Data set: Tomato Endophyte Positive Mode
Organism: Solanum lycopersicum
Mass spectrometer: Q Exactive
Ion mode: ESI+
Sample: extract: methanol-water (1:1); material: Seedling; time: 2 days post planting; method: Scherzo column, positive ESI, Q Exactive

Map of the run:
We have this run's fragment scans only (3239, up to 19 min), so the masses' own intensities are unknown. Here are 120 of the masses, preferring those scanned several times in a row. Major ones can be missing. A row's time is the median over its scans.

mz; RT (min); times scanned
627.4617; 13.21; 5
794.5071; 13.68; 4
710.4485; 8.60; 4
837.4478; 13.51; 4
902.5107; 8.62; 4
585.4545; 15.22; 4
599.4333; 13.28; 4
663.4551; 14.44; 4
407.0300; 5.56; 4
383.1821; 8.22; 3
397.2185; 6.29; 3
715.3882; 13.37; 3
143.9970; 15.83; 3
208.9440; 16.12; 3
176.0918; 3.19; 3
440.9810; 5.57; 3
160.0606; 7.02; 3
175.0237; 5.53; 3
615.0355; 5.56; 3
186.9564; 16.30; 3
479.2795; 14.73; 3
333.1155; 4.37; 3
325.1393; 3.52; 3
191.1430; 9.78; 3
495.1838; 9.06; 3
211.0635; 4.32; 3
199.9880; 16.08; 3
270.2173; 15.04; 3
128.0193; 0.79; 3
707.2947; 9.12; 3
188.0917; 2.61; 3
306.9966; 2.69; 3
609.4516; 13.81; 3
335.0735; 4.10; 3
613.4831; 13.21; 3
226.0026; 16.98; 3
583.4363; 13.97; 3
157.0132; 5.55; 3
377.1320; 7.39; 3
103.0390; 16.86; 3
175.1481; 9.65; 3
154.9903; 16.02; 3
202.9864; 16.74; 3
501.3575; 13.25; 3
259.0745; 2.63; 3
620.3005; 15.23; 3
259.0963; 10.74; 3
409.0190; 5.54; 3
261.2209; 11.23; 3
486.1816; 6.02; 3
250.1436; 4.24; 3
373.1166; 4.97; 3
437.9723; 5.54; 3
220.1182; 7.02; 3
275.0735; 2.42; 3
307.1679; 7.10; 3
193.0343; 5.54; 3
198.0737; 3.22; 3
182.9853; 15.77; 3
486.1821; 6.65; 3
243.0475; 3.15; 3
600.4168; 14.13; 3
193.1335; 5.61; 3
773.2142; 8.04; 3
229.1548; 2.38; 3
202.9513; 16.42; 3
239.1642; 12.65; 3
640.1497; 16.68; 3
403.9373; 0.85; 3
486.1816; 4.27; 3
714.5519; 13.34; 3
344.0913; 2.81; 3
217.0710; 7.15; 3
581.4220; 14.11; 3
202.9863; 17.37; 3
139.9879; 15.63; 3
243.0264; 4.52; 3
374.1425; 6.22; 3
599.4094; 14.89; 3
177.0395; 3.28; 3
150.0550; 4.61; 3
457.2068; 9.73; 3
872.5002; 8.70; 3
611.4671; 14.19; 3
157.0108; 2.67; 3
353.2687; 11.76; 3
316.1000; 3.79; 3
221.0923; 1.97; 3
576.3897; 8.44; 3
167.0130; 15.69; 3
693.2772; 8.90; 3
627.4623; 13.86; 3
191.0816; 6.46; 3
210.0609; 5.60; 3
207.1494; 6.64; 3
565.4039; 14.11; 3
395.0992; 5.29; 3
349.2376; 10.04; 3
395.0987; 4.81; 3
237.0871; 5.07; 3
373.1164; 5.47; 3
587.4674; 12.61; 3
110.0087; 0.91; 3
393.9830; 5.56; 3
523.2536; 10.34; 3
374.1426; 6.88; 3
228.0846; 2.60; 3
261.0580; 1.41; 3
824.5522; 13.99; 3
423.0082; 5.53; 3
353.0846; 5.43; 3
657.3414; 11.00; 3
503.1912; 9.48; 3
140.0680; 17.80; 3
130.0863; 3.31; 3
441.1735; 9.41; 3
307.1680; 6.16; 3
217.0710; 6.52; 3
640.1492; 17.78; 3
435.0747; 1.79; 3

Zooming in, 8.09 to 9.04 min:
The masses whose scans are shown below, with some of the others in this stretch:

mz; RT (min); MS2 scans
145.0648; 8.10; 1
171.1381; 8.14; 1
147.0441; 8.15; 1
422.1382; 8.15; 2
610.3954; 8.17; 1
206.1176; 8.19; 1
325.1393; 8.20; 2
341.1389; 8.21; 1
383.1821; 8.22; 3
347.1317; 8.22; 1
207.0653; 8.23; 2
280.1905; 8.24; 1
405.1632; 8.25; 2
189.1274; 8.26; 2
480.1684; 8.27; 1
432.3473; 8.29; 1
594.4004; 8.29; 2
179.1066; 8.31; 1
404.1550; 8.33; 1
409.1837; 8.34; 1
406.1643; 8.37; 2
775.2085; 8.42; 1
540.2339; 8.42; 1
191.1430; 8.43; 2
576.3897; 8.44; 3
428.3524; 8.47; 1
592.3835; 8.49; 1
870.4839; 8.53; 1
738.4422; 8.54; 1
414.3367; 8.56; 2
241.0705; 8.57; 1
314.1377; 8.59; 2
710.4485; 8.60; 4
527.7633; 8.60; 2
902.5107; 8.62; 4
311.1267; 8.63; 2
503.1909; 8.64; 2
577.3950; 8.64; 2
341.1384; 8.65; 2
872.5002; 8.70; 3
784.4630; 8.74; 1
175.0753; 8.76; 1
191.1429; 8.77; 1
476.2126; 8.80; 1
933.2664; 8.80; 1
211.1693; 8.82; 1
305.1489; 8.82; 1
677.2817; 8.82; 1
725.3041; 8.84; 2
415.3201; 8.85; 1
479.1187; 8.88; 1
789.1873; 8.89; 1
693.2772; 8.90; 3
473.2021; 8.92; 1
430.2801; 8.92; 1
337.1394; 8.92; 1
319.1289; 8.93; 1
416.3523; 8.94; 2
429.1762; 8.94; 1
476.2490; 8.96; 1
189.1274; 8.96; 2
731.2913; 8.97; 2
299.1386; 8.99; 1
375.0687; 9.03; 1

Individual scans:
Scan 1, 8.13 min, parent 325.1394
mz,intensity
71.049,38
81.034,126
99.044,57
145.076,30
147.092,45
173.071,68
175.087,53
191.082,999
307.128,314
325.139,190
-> [M+H]+ of C15H20N2O6, probably Quinoxalinedione + 2Methyl +, Cc1cc2[nH]c(=O)c(=O)n(CC(O)C(O)C(O)CO)c2cc1C. Class: Diazanaphthalenes.
Ranked candidates for C15H20N2O6 [M+H]+: Quinoxalinedione + 2Methyl +, Cc1cc2[nH]c(=O)c(=O)n(CC(O)C(O)C(O)CO)c2cc1C: 0.84; not listed: 0.16
Annotated peaks: 81.034 = C5H5O+; 99.044 = C5H7O2+; 147.092 = C9H11N2+; 173.071 = C10H9N2O+; 175.087 = C10H11N2O+; 191.082 = C10H11N2O2+ (*n1c(=O)c(=O)[nH]c2cc(C)c(C)cc21); 307.128 = C15H19N2O5+; 325.139 = C15H21N2O6+ (precursor)

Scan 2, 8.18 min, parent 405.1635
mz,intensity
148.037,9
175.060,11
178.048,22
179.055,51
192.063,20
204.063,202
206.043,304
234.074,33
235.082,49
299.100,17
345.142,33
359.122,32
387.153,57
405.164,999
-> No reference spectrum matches. Candidate ion formulas, none certain: C18H26N2NaO7+, score 0.89. The first would be C18H26N2O7 as [M+Na]+. Under C18H26N2NaO7+: assigned ions: 387.153 C18H24N2NaO6+, 359.122 C16H20N2NaO6+, 345.142 C16H22N2NaO5+, 299.100 C14H16N2NaO4+, 235.082 C9H15O7+, 234.074 C10H13NNaO4+, 206.043 C8H9NNaO4+, 204.063 C9H11NNaO3+, 192.063 C8H11NNaO3+, 179.055 C6H11O6+, 178.048 C7H9NNaO3+. Precursor loses H2O to 387.153, C2H6O to 359.122, C2H4O2 to 345.142.

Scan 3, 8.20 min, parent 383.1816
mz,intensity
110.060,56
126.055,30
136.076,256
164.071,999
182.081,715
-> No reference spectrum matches. Candidate ion formulas, none certain: C18H27N2O7+, score 0.75. Under C18H27N2O7+: peaks explained: 182.081 C9H12NO3+, 164.071 C9H10NO2+, 136.076 C8H10NO+, 110.060 C6H8NO+.

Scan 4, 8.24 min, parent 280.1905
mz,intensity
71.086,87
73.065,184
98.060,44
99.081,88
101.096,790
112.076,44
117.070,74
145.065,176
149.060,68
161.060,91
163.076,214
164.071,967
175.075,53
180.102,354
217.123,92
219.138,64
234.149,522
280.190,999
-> Tentative composition C16H26NO3+.
Annotated peaks: 71.086 = C5H11+; 73.065 = C4H9O+; 98.060 = C5H8NO+; 99.081 = C6H11O+; 101.096 = C6H13O+; 112.076 = C6H10NO+; 117.070 = C9H9+; 145.065 = C10H9O+; 149.060 = C9H9O2+; 163.076 = C10H11O2+; 164.071 = C9H10NO2+; 180.102 = C10H14NO2+; 217.123 = C14H17O2+; 219.138 = C14H19O2+; 234.149 = C14H20NO2+; 280.190 = C16H26NO3+ (precursor)

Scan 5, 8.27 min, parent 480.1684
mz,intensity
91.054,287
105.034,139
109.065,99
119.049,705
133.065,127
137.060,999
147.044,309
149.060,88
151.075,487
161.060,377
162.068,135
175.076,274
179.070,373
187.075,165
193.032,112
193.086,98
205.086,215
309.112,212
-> Tentative composition C23H30NO8S+.
Annotated peaks: 91.054 = C7H7+; 105.034 = C7H5O+; 109.065 = C7H9O+; 119.049 = C8H7O+; 133.065 = C9H9O+; 137.060 = C8H9O2+; 147.044 = C9H7O2+; 149.060 = C9H9O2+; 151.075 = C9H11O2+; 161.060 = C10H9O2+; 162.068 = C10H10O2+•; 175.076 = C11H11O2+; 179.070 = C10H11O3+; 187.075 = C12H11O2+; 193.032 = C10H9O2S+; 193.086 = C11H13O3+; 205.086 = C12H13O3+; 309.112 = C19H17O4+

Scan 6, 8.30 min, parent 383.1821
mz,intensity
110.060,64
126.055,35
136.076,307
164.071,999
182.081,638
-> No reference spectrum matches. Candidate ion formulas, none certain: C18H27N2O7+, score 0.35. Fragments with one fitting formula: 136.076 C8H10NO+, 110.060 C6H8NO+. Commonly read as 136.076 (tyrosine immonium), though other structures fit.

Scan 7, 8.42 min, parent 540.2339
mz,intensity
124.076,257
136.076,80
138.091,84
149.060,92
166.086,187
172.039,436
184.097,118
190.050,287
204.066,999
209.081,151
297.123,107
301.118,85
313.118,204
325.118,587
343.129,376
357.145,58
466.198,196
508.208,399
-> Tentative composition C28H34N3O8+.
Annotated peaks: 124.076 = C7H10NO+; 136.076 = C8H10NO+; 138.091 = C8H12NO+; 149.060 = C9H9O2+; 166.086 = C9H12NO2+; 172.039 = C10H6NO2+; 184.097 = C9H14NO3+; 190.050 = C10H8NO3+; 204.066 = C11H10NO3+; 209.081 = C11H13O4+; 297.123 = C17H17N2O3+; 301.118 = C16H17N2O4+; 313.118 = C17H17N2O4+; 325.118 = C18H17N2O4+; 343.129 = C18H19N2O5+; 357.145 = C19H21N2O5+; 466.198 = C25H28N3O6+; 508.208 = C27H30N3O7+

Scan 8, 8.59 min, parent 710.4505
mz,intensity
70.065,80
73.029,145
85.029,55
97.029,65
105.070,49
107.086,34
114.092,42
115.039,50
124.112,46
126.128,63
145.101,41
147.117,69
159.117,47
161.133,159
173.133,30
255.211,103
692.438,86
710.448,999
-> Tentatively CC1CCC2(NC1)OC1CC3C4CCC5CC(OC6OC(CO)C(OC7OCC(O)C(O)C7O)C(O)C6O)CCC5(C)C4CCC3(C)C1C2C or a related isomer (C38H63NO11, [M+H]+). Class: Steroids and steroid derivatives.
Ranked candidates for C38H63NO11 [M+H]+: CC1CCC2(NC1)OC1CC3C4CCC5CC(OC6OC(CO)C(OC7OCC(O)C(O)C7O)C(O)C6O)CCC5(C)C4CCC3(C)C1C2C: 0.33; CC1CCC2(NC1)OC1CC3C4CCC5CC(OC6OC(CO)C(O)C(OC7OCC(O)C(O)C7O)C6O)CCC5(C)C4CCC3(C)C1C2C: 0.04; CC1CCC2(NC1)OC1CC3C4CCC5CC(OC6OC(COC7OCC(O)C(O)C7O)C(O)C(O)C6O)CCC5(C)C4CCC3(C)C1C2C: 0.03; not listed: 0.60
Annotated peaks: 70.065 = C4H8N+; 73.029 = C3H5O2+; 85.029 = C4H5O2+; 97.029 = C5H5O2+; 105.070 = C8H9+; 107.086 = C8H11+; 114.092 = C6H12NO+; 115.039 = C5H7O3+; 124.112 = C8H14N+; 126.128 = C8H16N+; 145.101 = C11H13+; 147.117 = C11H15+; 159.117 = C12H15+; 161.133 = C12H17+; 173.133 = C13H17+; 255.211 = C19H27+; 692.438 = C38H62NO10+; 710.448 = C38H64NO11+ (precursor)

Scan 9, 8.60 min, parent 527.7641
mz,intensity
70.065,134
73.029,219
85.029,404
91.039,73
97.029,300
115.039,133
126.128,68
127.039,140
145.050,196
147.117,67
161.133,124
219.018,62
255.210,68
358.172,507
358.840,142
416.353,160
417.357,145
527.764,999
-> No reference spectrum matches. Formula: undetermined. Fragments with one fitting formula: 161.133 C12H17+, 147.117 C11H15+, 145.050 C6H9O4+, 127.039 C6H7O3+, 126.128 C8H16N+, 115.039 C5H7O3+, 97.029 C5H5O2+, 91.039 C3H7O3+, 85.029 C4H5O2+, 73.029 C3H5O2+, 70.065 C4H8N+. Commonly read as 70.065 (proline immonium), though other structures fit.

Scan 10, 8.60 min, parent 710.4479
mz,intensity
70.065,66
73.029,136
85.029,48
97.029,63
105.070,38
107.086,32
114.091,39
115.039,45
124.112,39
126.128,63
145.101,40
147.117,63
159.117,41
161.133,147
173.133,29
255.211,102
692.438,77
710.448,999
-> Tentatively CC1CCC2(NC1)OC1CC3C4CCC5CC(OC6OC(CO)C(OC7OCC(O)C(O)C7O)C(O)C6O)CCC5(C)C4CCC3(C)C1C2C or a related isomer (C38H63NO11, [M+H]+). Class: Steroids and steroid derivatives.
Ranked candidates for C38H63NO11 [M+H]+: CC1CCC2(NC1)OC1CC3C4CCC5CC(OC6OC(CO)C(OC7OCC(O)C(O)C7O)C(O)C6O)CCC5(C)C4CCC3(C)C1C2C: 0.33; CC1CCC2(NC1)OC1CC3C4CCC5CC(OC6OC(CO)C(O)C(OC7OCC(O)C(O)C7O)C6O)CCC5(C)C4CCC3(C)C1C2C: 0.04; CC1CCC2(NC1)OC1CC3C4CCC5CC(OC6OC(COC7OCC(O)C(O)C7O)C(O)C(O)C6O)CCC5(C)C4CCC3(C)C1C2C: 0.03; not listed: 0.60
Annotated peaks: 70.065 = C4H8N+; 73.029 = C3H5O2+; 85.029 = C4H5O2+; 97.029 = C5H5O2+; 105.070 = C8H9+; 107.086 = C8H11+; 114.091 = C6H12NO+; 115.039 = C5H7O3+; 124.112 = C8H14N+; 126.128 = C8H16N+; 145.101 = C11H13+; 147.117 = C11H15+; 159.117 = C12H15+; 161.133 = C12H17+; 173.133 = C13H17+; 255.211 = C19H27+; 692.438 = C38H62NO10+; 710.448 = C38H64NO11+ (precursor)

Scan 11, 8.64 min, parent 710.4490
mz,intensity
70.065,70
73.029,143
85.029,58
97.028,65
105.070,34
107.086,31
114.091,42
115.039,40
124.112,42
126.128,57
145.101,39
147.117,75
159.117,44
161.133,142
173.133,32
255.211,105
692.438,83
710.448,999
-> Tentatively CC1CCC2(NC1)OC1CC3C4CCC5CC(OC6OC(CO)C(OC7OCC(O)C(O)C7O)C(O)C6O)CCC5(C)C4CCC3(C)C1C2C or a related isomer (C38H63NO11, [M+H]+). Class: Steroids and steroid derivatives.
Ranked candidates for C38H63NO11 [M+H]+: CC1CCC2(NC1)OC1CC3C4CCC5CC(OC6OC(CO)C(OC7OCC(O)C(O)C7O)C(O)C6O)CCC5(C)C4CCC3(C)C1C2C: 0.33; CC1CCC2(NC1)OC1CC3C4CCC5CC(OC6OC(CO)C(O)C(OC7OCC(O)C(O)C7O)C6O)CCC5(C)C4CCC3(C)C1C2C: 0.04; CC1CCC2(NC1)OC1CC3C4CCC5CC(OC6OC(COC7OCC(O)C(O)C7O)C(O)C(O)C6O)CCC5(C)C4CCC3(C)C1C2C: 0.03; not listed: 0.60
Annotated peaks: 70.065 = C4H8N+; 73.029 = C3H5O2+; 85.029 = C4H5O2+; 97.028 = C5H5O2+; 105.070 = C8H9+; 107.086 = C8H11+; 114.091 = C6H12NO+; 115.039 = C5H7O3+; 124.112 = C8H14N+; 126.128 = C8H16N+; 145.101 = C11H13+; 147.117 = C11H15+; 159.117 = C12H15+; 161.133 = C12H17+; 173.133 = C13H17+; 255.211 = C19H27+; 692.438 = C38H62NO10+; 710.448 = C38H64NO11+ (precursor)

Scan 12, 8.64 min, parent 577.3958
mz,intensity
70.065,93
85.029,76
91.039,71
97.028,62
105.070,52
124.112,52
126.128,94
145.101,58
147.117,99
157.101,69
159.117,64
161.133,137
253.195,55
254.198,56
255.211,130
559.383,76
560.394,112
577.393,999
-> Tentative composition C33H54NO7+. The selected precursor is its M+1 isotope peak.

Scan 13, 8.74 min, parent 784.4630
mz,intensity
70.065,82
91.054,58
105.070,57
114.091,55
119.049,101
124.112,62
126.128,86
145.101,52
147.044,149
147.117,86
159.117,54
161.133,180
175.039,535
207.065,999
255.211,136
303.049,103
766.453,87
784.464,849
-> Ion formula C44H66NO11+; adduct and structure open. Class: Steroids and steroid derivatives.
Annotated peaks: 70.065 = C4H8N+; 91.054 = C7H7+; 105.070 = C8H9+; 114.091 = C6H12NO+; 119.049 = C8H7O+; 124.112 = C8H14N+; 126.128 = C8H16N+; 145.101 = C11H13+; 147.044 = C9H7O2+; 147.117 = C11H15+; 159.117 = C12H15+; 161.133 = C12H17+; 175.039 = C10H7O3+; 207.065 = C11H11O4+; 255.211 = C19H27+; 303.049 = C15H11O7+; 766.453 = C44H64NO10+; 784.464 = C44H66NO11+ (precursor)

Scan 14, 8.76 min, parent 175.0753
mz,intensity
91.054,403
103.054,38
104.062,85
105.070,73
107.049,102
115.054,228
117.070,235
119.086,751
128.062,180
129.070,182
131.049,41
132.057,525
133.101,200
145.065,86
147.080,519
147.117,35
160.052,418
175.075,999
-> Ion formula C11H11O2+; adduct and structure open.
Annotated peaks: 91.054 = C7H7+; 103.054 = C8H7+; 104.062 = C8H8+•; 105.070 = C8H9+; 107.049 = C7H7O+; 115.054 = C9H7+; 117.070 = C9H9+; 119.086 = C9H11+; 128.062 = C10H8+•; 129.070 = C10H9+; 131.049 = C9H7O+; 132.057 = C9H8O+•; 145.065 = C10H9O+; 147.080 = C10H11O+; 160.052 = C10H8O2+•; 175.075 = C11H11O2+ (precursor)

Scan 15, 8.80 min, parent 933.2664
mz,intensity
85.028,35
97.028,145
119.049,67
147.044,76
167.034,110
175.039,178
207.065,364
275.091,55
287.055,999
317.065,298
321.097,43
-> Ion formula C43H49O23+; adduct and structure open. Class: Flavonoids.
Annotated peaks: 97.028 = C5H5O2+; 119.049 = C8H7O+; 147.044 = C9H7O2+; 167.034 = C8H7O4+; 175.039 = C10H7O3+; 207.065 = C11H11O4+; 275.091 = C15H15O5+; 287.055 = C15H11O6+; 317.065 = C16H13O7+; 321.097 = C16H17O7+

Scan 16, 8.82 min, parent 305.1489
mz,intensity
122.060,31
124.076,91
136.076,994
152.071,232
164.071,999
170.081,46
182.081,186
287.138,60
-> Ion formula C16H21N2O4+; adduct and structure open. Class: Pyridines and derivatives.
Annotated peaks: 124.076 = C7H10NO+; 136.076 = C8H10NO+; 152.071 = C8H10NO2+; 164.071 = C9H10NO2+; 170.081 = C8H12NO3+; 182.081 = C9H12NO3+; 287.138 = C16H19N2O3+

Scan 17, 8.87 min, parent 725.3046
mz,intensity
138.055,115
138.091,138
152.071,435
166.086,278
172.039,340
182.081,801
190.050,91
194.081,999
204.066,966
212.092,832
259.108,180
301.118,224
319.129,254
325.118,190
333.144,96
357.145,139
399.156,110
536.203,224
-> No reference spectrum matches. Formula: undetermined. Fragments with one fitting formula: 152.071 C8H10NO2+, 138.091 C8H12NO+, 138.055 C7H8NO2+.

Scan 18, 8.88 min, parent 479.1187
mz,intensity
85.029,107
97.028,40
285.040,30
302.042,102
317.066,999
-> Neutral formula C22H22O12 ([M+H]+); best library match Isorhamnetin-3-O-glucoside, SMILES COc1cc(-c2oc3cc(O)cc(O)c3c(=O)c2OC2OC(CO)C(O)C(O)C2O)ccc1O. A positional isomer or stereoisomer could give the same spectrum. Compound class: Phenylpropanoids and polyketides > Flavonoids.
Annotated peaks: 85.029 = C4H5O2+; 97.028 = C5H5O2+; 285.040 = C15H9O6+; 302.042 = C15H10O7+•; 317.066 = C16H13O7+

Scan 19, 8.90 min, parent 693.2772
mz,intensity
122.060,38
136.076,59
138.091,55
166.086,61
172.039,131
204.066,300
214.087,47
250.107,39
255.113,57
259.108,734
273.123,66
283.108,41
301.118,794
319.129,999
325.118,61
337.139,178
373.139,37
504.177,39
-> Likely formula C35H40N4O11 ([M+H]+, ion C35H41N4O11+).
Annotated peaks: 136.076 = C8H10NO+; 138.091 = C8H12NO+; 166.086 = C9H12NO2+; 172.039 = C10H6NO2+; 204.066 = C11H10NO3+; 214.087 = C13H12NO2+; 255.113 = C15H15N2O2+; 259.108 = C14H15N2O3+; 273.123 = C15H17N2O3+; 283.108 = C16H15N2O3+; 301.118 = C16H17N2O4+; 319.129 = C16H19N2O5+; 325.118 = C18H17N2O4+; 337.139 = C16H21N2O6+

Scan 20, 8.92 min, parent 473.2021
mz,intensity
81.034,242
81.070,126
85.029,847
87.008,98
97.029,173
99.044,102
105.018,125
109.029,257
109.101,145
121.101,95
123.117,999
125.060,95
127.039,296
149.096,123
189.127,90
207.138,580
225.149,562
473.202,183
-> Likely formula C22H32O11 ([M+H]+, ion C22H33O11+).
Annotated peaks: 81.034 = C5H5O+; 81.070 = C6H9+; 85.029 = C4H5O2+; 87.008 = C3H3O3+; 97.029 = C5H5O2+; 99.044 = C5H7O2+; 105.018 = C3H5O4+; 109.029 = C6H5O2+; 109.101 = C8H13+; 121.101 = C9H13+; 123.117 = C9H15+; 125.060 = C7H9O2+; 127.039 = C6H7O3+; 149.096 = C10H13O+; 189.127 = C13H17O+; 207.138 = C13H19O2+; 225.149 = C13H21O3+; 473.202 = C22H33O11+ (precursor)

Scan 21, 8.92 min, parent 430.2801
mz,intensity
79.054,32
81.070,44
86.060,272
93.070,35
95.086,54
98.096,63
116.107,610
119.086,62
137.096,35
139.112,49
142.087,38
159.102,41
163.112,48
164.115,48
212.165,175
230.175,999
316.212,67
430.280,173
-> Ion formula C22H40NO7+; adduct and structure open.
Annotated peaks: 81.070 = C6H9+; 86.060 = C4H8NO+; 95.086 = C7H11+; 98.096 = C6H12N+; 116.107 = C6H14NO+; 119.086 = C9H11+; 139.112 = C9H15O+; 159.102 = C8H15O3+; 163.112 = C11H15O+; 212.165 = C12H22NO2+; 230.175 = C12H24NO3+; 316.212 = C16H30NO5+; 430.280 = C22H40NO7+ (precursor)

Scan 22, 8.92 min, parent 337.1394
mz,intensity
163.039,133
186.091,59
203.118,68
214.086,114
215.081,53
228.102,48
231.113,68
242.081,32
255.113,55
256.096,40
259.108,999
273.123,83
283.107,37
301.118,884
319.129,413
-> Ion formula C16H21N2O6+; adduct and structure open.
Annotated peaks: 163.039 = C9H7O3+; 186.091 = C12H12NO+; 203.118 = C12H15N2O+; 214.086 = C13H12NO2+; 215.081 = C12H11N2O2+; 228.102 = C14H14NO2+; 231.113 = C13H15N2O2+; 255.113 = C15H15N2O2+; 259.108 = C14H15N2O3+; 273.123 = C15H17N2O3+; 301.118 = C16H17N2O4+; 319.129 = C16H19N2O5+

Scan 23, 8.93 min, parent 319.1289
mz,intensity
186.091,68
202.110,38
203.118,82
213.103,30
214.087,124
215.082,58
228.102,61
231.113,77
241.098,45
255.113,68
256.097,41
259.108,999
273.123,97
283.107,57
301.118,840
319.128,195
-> Ion formula C16H19N2O5+; adduct and structure open.
Annotated peaks: 186.091 = C12H12NO+; 203.118 = C12H15N2O+; 214.087 = C13H12NO2+; 215.082 = C12H11N2O2+; 228.102 = C14H14NO2+; 231.113 = C13H15N2O2+; 241.098 = C14H13N2O2+; 255.113 = C15H15N2O2+; 256.097 = C15H14NO3+; 259.108 = C14H15N2O3+; 273.123 = C15H17N2O3+; 283.107 = C16H15N2O3+; 301.118 = C16H17N2O4+; 319.128 = C16H19N2O5+ (precursor)

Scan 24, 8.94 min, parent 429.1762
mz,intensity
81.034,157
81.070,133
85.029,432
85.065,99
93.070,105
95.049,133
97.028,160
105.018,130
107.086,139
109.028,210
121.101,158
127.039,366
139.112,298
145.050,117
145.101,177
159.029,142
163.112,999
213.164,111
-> Likely formula C20H28O10 ([M+H]+, ion C20H29O10+).
Annotated peaks: 81.034 = C5H5O+; 81.070 = C6H9+; 85.029 = C4H5O2+; 85.065 = C5H9O+; 93.070 = C7H9+; 95.049 = C6H7O+; 97.028 = C5H5O2+; 105.018 = C3H5O4+; 107.086 = C8H11+; 109.028 = C6H5O2+; 121.101 = C9H13+; 127.039 = C6H7O3+; 139.112 = C9H15O+; 145.050 = C6H9O4+; 145.101 = C11H13+; 159.029 = C6H7O5+; 163.112 = C11H15O+; 213.164 = C16H21+

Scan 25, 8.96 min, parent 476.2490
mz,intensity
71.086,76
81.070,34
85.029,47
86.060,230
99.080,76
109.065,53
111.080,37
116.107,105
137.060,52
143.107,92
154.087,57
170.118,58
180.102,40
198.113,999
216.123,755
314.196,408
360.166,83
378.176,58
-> Tentative composition C22H38NO10+.
Annotated peaks: 71.086 = C5H11+; 85.029 = C4H5O2+; 86.060 = C4H8NO+; 99.080 = C6H11O+; 109.065 = C7H9O+; 116.107 = C6H14NO+; 137.060 = C8H9O2+; 143.107 = C8H15O2+; 154.087 = C8H12NO2+; 170.118 = C9H16NO2+; 180.102 = C10H14NO2+; 198.113 = C10H16NO3+; 216.123 = C10H18NO4+; 314.196 = C16H28NO5+; 360.166 = C16H26NO8+; 378.176 = C16H28NO9+

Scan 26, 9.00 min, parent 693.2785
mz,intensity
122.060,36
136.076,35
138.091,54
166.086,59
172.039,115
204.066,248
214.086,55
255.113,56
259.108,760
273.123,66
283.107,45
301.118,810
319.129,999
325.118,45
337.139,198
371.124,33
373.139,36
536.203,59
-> Likely formula C35H40N4O11 ([M+H]+, ion C35H41N4O11+).
Annotated peaks: 138.091 = C8H12NO+; 166.086 = C9H12NO2+; 172.039 = C10H6NO2+; 204.066 = C11H10NO3+; 214.086 = C13H12NO2+; 255.113 = C15H15N2O2+; 259.108 = C14H15N2O3+; 273.123 = C15H17N2O3+; 283.107 = C16H15N2O3+; 301.118 = C16H17N2O4+; 319.129 = C16H19N2O5+; 325.118 = C18H17N2O4+; 337.139 = C16H21N2O6+; 536.203 = C28H30N3O8+

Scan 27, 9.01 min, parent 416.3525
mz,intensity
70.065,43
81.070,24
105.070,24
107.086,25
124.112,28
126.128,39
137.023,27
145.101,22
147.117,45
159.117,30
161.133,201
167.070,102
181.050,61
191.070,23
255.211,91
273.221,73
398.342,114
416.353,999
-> [M+H]+ of C27H45NO2, probably Tomatidine, CC1CCC2(NC1)OC1CC3C4CCC5CC(O)CCC5(C)C4CCC3(C)C1C2C. Class: Steroids and steroid derivatives.
Ranked candidates for C27H45NO2 [M+H]+: Tomatidine, CC1CCC2(NC1)OC1CC3C4CCC5CC(O)CCC5(C)C4CCC3(C)C1C2C: 0.81; not listed: 0.19
Annotated peaks: 70.065 = C4H8N+; 81.070 = C6H9+; 105.070 = C8H9+; 107.086 = C8H11+; 124.112 = C8H14N+; 126.128 = C8H16N+; 145.101 = C11H13+; 147.117 = C11H15+; 159.117 = C12H15+; 161.133 = C12H17+; 255.211 = C19H27+; 273.221 = C19H29O+; 398.342 = C27H44NO+; 416.353 = C27H46NO2+ (precursor)

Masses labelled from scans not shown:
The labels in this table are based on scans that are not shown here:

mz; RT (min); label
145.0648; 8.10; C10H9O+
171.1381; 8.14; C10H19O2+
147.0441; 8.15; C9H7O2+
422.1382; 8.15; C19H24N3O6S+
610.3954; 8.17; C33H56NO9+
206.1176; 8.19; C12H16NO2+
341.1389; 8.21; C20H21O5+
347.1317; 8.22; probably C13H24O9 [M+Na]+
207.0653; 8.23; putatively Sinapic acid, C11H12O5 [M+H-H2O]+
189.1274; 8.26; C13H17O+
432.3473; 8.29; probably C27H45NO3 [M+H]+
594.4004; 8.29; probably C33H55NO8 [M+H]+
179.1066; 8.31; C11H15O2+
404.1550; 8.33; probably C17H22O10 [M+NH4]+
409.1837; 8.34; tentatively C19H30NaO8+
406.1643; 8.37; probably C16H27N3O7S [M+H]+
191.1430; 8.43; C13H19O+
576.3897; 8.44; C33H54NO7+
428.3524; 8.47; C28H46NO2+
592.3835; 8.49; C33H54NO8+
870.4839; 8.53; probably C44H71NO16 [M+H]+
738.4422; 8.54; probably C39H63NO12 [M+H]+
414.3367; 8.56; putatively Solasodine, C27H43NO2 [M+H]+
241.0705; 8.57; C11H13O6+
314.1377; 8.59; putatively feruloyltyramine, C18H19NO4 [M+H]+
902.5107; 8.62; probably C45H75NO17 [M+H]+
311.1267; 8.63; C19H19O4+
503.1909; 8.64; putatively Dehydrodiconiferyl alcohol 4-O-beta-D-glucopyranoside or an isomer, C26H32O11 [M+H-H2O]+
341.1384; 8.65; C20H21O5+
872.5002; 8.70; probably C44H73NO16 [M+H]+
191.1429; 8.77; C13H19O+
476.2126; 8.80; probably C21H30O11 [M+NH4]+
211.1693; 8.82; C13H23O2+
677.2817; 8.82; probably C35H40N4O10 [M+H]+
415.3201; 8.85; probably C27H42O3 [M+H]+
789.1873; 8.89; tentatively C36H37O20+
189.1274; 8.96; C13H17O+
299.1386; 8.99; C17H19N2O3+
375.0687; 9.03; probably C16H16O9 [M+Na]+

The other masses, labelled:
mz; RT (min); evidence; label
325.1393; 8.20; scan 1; likely Quinoxalinedione + 2Methyl +, C15H20N2O6 [M+H]+
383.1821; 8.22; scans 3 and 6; unknown
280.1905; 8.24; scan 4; tentatively C16H26NO3+
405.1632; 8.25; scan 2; unknown
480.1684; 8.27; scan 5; tentatively C23H30NO8S+
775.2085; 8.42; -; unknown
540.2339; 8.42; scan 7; tentatively C28H34N3O8+
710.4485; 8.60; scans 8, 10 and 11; tentatively CC1CCC2(NC1)OC1CC3C4CCC5CC(OC6OC(CO)C(OC7OCC(O)C(O)C7O)C(O)C6O)CCC5(C)C4CCC3(C)C1C2C or an isomer, C38H63NO11 [M+H]+
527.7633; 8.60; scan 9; unknown
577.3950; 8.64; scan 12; perhaps an isotope peak of C33H54NO7+
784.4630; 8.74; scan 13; C44H66NO11+
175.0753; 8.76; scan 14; C11H11O2+
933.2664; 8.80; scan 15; C43H49O23+
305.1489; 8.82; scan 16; C16H21N2O4+
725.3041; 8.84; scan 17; unknown
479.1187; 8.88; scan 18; putatively Isorhamnetin-3-O-glucoside or an isomer, C22H22O12 [M+H]+
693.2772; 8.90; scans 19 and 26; probably C35H40N4O11 [M+H]+
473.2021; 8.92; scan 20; probably C22H32O11 [M+H]+
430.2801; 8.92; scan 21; C22H40NO7+
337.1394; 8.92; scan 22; C16H21N2O6+
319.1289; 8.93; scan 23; C16H19N2O5+
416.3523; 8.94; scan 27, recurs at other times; likely Tomatidine, C27H45NO2 [M+H]+ (perhaps background, or a peak's tail)
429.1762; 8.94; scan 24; probably C20H28O10 [M+H]+
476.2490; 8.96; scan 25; tentatively C22H38NO10+
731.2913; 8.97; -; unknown